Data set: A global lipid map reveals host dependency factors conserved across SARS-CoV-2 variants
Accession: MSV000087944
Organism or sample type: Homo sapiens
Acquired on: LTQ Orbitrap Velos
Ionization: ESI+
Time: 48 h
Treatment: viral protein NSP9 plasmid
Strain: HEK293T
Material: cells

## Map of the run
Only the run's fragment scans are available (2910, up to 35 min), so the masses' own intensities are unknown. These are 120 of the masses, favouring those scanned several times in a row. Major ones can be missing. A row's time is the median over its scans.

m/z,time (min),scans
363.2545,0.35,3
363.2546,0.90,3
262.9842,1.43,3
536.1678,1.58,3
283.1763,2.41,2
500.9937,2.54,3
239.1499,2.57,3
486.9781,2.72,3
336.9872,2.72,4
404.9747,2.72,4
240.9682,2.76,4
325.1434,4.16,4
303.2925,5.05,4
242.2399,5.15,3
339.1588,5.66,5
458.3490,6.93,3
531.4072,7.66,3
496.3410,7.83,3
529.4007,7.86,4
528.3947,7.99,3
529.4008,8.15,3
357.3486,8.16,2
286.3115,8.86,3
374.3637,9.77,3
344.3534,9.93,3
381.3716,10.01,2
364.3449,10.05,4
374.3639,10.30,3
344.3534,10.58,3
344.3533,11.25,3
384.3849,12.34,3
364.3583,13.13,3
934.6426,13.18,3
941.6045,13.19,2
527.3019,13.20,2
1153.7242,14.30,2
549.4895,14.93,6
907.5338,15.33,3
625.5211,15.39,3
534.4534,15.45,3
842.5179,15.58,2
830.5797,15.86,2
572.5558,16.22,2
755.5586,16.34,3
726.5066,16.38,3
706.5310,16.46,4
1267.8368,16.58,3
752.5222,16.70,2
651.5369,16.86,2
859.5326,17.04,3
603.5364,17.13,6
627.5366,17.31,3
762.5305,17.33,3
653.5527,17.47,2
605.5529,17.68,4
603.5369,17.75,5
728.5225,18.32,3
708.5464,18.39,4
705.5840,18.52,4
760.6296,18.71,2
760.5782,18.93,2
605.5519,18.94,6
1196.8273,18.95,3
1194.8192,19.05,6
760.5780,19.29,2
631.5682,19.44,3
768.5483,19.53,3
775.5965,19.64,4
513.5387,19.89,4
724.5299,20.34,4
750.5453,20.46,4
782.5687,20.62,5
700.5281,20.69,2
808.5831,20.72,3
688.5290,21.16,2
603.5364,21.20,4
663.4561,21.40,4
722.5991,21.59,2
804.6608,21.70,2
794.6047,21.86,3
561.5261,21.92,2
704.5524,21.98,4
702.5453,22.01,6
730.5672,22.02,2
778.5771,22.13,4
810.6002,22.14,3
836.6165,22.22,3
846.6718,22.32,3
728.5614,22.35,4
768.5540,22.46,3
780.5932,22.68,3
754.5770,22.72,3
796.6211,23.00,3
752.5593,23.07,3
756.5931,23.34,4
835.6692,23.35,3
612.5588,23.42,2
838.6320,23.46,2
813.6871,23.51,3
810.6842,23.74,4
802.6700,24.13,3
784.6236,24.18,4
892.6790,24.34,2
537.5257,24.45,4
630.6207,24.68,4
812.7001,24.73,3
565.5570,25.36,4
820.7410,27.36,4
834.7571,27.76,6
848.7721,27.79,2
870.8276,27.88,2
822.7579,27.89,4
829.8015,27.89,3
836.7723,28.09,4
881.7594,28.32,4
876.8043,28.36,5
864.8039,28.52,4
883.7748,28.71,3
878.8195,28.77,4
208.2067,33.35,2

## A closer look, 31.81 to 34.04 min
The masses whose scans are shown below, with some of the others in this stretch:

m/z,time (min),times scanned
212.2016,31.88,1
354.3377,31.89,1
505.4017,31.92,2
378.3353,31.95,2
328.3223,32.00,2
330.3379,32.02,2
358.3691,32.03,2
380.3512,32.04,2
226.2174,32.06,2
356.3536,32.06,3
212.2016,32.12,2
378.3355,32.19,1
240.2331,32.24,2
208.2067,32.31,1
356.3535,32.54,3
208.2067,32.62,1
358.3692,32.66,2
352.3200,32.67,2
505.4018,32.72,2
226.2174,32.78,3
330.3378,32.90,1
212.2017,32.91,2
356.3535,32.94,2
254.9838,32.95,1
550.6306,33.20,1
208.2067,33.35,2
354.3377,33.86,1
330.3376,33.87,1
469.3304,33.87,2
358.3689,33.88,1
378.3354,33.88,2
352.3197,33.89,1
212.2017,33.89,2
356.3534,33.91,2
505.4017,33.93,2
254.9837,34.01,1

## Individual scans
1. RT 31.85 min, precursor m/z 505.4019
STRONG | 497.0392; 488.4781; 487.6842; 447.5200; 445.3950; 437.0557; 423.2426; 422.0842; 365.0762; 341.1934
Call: Tentative composition C30H53N2O4+. This scan alone may not settle the call. Much of the strong signal is not assigned to this ion.

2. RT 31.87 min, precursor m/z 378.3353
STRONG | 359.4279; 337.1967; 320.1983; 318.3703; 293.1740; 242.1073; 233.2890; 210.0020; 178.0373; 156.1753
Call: Tentative composition C22H45NNaO2+. Another ion of the same compound would help confirm this. Much of the strong signal is not assigned to this ion.

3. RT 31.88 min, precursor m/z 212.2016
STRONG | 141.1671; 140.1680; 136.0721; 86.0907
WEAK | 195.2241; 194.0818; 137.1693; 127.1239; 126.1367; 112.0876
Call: Tentative composition C13H26NO+. This scan alone may not settle the call. Much of the strong signal is not assigned to this ion.

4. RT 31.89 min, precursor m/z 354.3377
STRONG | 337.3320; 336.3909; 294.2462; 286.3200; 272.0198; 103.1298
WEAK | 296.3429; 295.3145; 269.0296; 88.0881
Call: Tentative composition C22H44NO2+. Much of the strong signal is not assigned to this ion.

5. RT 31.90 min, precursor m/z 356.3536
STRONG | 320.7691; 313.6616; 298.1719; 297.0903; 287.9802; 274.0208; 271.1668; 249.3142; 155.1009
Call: Tentative composition C22H46NO2+.

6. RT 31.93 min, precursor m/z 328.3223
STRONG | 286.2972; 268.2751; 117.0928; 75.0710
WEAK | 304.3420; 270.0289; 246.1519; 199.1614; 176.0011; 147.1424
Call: Ion formula C20H42NO2+; adduct and structure open. This scan alone may not settle the call. Much of the strong signal is not assigned to this ion.

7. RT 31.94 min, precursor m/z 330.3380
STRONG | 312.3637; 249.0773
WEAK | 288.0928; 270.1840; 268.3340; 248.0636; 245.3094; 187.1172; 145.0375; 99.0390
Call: Ion formula C20H44NO2+; adduct and structure open. This scan alone may not settle the call. Much of the strong signal is not assigned to this ion.

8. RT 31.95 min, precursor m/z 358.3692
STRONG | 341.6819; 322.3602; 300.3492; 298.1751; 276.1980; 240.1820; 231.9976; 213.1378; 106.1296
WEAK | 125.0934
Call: Tentative composition C22H48NO2+. Much of the strong signal is not assigned to this ion.

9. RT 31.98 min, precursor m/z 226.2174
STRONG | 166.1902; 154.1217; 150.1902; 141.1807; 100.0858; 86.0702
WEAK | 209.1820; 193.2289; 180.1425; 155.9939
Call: Ion formula C14H28NO+; adduct and structure open. This scan alone may not settle the call. Much of the strong signal is not assigned to this ion.

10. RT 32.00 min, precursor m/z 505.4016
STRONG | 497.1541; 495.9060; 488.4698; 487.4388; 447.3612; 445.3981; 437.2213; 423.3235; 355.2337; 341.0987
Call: Tentative composition C30H53N2O4+. This scan alone may not settle the call. Much of the strong signal is not assigned to this ion.

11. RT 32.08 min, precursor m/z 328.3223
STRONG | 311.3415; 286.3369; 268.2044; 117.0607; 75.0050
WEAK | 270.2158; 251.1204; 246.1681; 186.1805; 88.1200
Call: Tentative composition C20H42NO2+. This scan alone may not settle the call. Much of the strong signal is not assigned to this ion.

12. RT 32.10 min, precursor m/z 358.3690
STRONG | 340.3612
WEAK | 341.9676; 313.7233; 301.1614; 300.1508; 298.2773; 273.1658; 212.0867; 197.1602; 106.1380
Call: Tentative composition C22H48NO2+.

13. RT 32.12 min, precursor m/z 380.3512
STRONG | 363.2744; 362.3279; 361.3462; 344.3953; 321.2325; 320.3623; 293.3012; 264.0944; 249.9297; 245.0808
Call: Tentative composition C22H47NNaO2+. Another ion of the same compound would help confirm this. Much of the strong signal is not assigned to this ion.

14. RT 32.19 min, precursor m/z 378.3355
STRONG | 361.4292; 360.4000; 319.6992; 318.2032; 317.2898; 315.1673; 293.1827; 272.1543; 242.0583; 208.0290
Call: Tentative composition C22H45NNaO2+. Another ion of the same compound would help confirm this. Much of the strong signal is not assigned to this ion.

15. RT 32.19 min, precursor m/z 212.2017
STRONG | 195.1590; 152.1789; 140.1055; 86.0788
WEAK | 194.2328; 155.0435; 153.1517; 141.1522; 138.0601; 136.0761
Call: Tentative composition C13H26NO+. This scan alone may not settle the call. Much of the strong signal is not assigned to this ion.

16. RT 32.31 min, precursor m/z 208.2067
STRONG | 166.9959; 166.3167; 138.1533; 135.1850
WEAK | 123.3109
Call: Tentative composition C14H26N+. This scan alone may not settle the call. Much of the strong signal is not assigned to this ion.

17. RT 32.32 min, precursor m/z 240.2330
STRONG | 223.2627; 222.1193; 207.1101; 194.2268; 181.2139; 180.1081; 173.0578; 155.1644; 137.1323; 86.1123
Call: Tentative composition C15H30NO+. This scan alone may not settle the call. Much of the strong signal is not assigned to this ion.

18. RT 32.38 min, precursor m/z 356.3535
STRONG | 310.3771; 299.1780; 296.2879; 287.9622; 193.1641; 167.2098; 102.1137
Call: Tentative composition C22H46NO2+.

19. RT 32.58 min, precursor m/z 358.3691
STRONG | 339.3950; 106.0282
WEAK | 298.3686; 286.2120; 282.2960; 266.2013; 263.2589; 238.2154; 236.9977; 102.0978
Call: Tentative composition C22H48NO2+.

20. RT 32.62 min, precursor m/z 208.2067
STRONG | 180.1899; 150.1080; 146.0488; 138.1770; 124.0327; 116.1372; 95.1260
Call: Tentative composition C14H26N+. This scan alone may not settle the call. Much of the strong signal is not assigned to this ion.

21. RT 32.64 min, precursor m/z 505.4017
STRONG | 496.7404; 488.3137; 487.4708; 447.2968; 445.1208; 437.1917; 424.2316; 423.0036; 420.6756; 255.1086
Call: Tentative composition C30H53N2O4+. This scan alone may not settle the call. Much of the strong signal is not assigned to this ion.

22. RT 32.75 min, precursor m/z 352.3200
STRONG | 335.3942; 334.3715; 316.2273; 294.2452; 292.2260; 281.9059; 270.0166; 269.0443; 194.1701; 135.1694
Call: Tentative composition C20H43NNaO2+. Another ion of the same compound would help confirm this. Much of the strong signal is not assigned to this ion.

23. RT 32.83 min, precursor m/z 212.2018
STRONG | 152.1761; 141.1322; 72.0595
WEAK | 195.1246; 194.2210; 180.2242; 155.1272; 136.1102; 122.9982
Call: Ion formula C13H26NO+; adduct and structure open. This scan alone may not settle the call. Much of the strong signal is not assigned to this ion.

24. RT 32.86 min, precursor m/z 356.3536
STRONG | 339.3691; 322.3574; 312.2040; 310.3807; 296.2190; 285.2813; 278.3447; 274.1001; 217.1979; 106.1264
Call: Tentative composition C22H46NO2+. Much of the strong signal is not assigned to this ion.

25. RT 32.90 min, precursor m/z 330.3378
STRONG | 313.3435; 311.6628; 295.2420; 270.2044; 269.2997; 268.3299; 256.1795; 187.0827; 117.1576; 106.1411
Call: Tentative composition C20H44NO2+. Much of the strong signal is not assigned to this ion.

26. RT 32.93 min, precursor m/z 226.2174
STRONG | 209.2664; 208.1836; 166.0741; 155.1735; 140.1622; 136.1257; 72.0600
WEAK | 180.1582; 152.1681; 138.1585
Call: Tentative composition C14H28NO+. This scan alone may not settle the call. Much of the strong signal is not assigned to this ion.

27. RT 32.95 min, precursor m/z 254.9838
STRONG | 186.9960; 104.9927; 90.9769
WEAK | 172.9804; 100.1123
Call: Likely salt cluster ion: C5H7O6Na4+. Estimated probability 0.97.

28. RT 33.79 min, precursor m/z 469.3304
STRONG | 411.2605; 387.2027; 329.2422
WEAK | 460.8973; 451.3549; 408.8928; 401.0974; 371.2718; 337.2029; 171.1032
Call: Tentative composition C28H46NaO4+. This scan alone may not settle the call.

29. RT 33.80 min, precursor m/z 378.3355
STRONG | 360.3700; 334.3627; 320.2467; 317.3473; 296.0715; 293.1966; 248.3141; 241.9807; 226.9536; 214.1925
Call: Tentative composition C22H45NNaO2+. Another ion of the same compound would help confirm this. Much of the strong signal is not assigned to this ion.

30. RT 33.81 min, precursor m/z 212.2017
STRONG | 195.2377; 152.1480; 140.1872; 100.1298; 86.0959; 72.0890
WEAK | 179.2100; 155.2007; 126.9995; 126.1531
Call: Tentative composition C13H26NO+. This scan alone may not settle the call. Much of the strong signal is not assigned to this ion.

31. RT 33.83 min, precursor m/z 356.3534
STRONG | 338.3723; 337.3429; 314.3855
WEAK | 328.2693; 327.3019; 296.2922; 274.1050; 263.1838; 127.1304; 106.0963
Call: Tentative composition C22H46NO2+. Much of the strong signal is not assigned to this ion.

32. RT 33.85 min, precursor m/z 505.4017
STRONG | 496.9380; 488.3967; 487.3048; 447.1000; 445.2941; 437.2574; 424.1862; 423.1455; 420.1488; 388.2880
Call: Tentative composition C30H53N2O4+. This scan alone may not settle the call. Much of the strong signal is not assigned to this ion.

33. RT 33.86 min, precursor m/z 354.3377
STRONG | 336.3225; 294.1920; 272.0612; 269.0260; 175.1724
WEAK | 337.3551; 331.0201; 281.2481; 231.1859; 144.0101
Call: Tentative composition C22H44NO2+.

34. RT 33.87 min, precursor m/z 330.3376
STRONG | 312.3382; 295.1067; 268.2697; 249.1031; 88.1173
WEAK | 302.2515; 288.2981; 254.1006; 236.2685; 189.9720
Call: Tentative composition C20H44NO2+. Much of the strong signal is not assigned to this ion.

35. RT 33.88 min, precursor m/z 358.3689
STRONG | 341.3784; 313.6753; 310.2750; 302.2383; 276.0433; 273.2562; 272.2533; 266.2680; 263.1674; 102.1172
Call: Tentative composition C22H48NO2+. Much of the strong signal is not assigned to this ion.

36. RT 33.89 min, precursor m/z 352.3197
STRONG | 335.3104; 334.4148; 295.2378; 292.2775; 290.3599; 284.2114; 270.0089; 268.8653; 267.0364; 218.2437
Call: Tentative composition C20H43NNaO2+. Another ion of the same compound would help confirm this. Much of the strong signal is not assigned to this ion.

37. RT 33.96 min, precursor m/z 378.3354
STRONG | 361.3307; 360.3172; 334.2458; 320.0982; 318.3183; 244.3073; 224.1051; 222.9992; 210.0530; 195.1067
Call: Ion formula C22H45NNaO2+; adduct and structure open. Another ion of the same compound would help confirm this. Much of the strong signal is not assigned to this ion.

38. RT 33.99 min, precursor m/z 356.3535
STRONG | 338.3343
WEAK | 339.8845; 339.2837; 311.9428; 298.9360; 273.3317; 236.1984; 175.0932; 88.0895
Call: Tentative composition C22H46NO2+. Much of the strong signal is not assigned to this ion.

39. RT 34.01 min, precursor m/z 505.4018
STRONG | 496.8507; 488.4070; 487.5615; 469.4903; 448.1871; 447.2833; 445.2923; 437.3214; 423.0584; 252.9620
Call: Tentative composition C30H53N2O4+. This scan alone may not settle the call. Much of the strong signal is not assigned to this ion.

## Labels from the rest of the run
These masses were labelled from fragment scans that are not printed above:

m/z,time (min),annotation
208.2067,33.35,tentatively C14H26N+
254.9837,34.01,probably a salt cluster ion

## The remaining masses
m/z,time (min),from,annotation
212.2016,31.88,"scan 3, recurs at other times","tentatively C13H26NO+ (the spectrum may be mixed) (perhaps background, or a peak's tail)"
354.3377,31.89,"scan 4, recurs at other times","tentatively C22H44NO2+ (the spectrum may be mixed) (perhaps background, or a peak's tail)"
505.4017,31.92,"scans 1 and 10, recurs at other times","tentatively C30H53N2O4+ (the spectrum may be mixed) (perhaps background, or a peak's tail)"
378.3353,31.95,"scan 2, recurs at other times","tentatively C22H45NNaO2+ (the spectrum may be mixed) (perhaps background, or a peak's tail)"
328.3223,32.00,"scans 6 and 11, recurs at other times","probably C20H42NO2+ (the spectrum may be mixed) (perhaps background, or a peak's tail)"
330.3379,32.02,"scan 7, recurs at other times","probably C20H44NO2+ (the spectrum may be mixed) (perhaps background, or a peak's tail)"
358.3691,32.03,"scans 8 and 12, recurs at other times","tentatively C22H48NO2+ (the spectrum may be mixed) (perhaps background, or a peak's tail)"
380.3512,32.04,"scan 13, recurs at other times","tentatively C22H47NNaO2+ (the spectrum may be mixed) (perhaps background, or a peak's tail)"
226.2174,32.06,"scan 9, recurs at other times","probably C14H28NO+ (the spectrum may be mixed) (perhaps background, or a peak's tail)"
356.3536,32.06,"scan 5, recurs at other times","tentatively C22H46NO2+ (perhaps background, or a peak's tail)"
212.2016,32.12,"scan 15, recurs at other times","tentatively C13H26NO+ (the spectrum may be mixed) (perhaps background, or a peak's tail)"
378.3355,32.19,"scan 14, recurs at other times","tentatively C22H45NNaO2+ (the spectrum may be mixed) (perhaps background, or a peak's tail)"
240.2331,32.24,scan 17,tentatively C15H30NO+ (the spectrum may be mixed)
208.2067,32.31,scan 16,tentatively C14H26N+ (the spectrum may be mixed)
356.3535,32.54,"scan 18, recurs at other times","tentatively C22H46NO2+ (perhaps background, or a peak's tail)"
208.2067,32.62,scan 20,tentatively C14H26N+ (the spectrum may be mixed)
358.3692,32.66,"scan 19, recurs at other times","tentatively C22H48NO2+ (perhaps background, or a peak's tail)"
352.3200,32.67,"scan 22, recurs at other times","tentatively C20H43NNaO2+ (the spectrum may be mixed) (perhaps background, or a peak's tail)"
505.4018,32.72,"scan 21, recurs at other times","tentatively C30H53N2O4+ (the spectrum may be mixed) (perhaps background, or a peak's tail)"
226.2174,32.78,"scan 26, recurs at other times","tentatively C14H28NO+ (the spectrum may be mixed) (perhaps background, or a peak's tail)"
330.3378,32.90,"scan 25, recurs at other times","tentatively C20H44NO2+ (the spectrum may be mixed) (perhaps background, or a peak's tail)"
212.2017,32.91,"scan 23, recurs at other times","probably C13H26NO+ (the spectrum may be mixed) (perhaps background, or a peak's tail)"
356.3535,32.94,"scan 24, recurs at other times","tentatively C22H46NO2+ (the spectrum may be mixed) (perhaps background, or a peak's tail)"
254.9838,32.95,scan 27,probably a salt cluster ion
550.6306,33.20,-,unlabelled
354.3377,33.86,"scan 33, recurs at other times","tentatively C22H44NO2+ (perhaps background, or a peak's tail)"
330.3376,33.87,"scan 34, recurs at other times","tentatively C20H44NO2+ (the spectrum may be mixed) (perhaps background, or a peak's tail)"
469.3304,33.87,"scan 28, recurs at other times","tentatively C28H46NaO4+ (perhaps background, or a peak's tail)"
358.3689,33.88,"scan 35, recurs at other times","tentatively C22H48NO2+ (the spectrum may be mixed) (perhaps background, or a peak's tail)"
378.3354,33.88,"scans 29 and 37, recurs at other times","tentatively C22H45NNaO2+ (the spectrum may be mixed) (perhaps background, or a peak's tail)"
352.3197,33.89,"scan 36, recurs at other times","tentatively C20H43NNaO2+ (the spectrum may be mixed) (perhaps background, or a peak's tail)"
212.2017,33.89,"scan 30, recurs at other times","tentatively C13H26NO+ (the spectrum may be mixed) (perhaps background, or a peak's tail)"
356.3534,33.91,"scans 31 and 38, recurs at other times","tentatively C22H46NO2+ (the spectrum may be mixed) (perhaps background, or a peak's tail)"
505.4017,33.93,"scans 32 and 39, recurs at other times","tentatively C30H53N2O4+ (the spectrum may be mixed) (perhaps background, or a peak's tail)"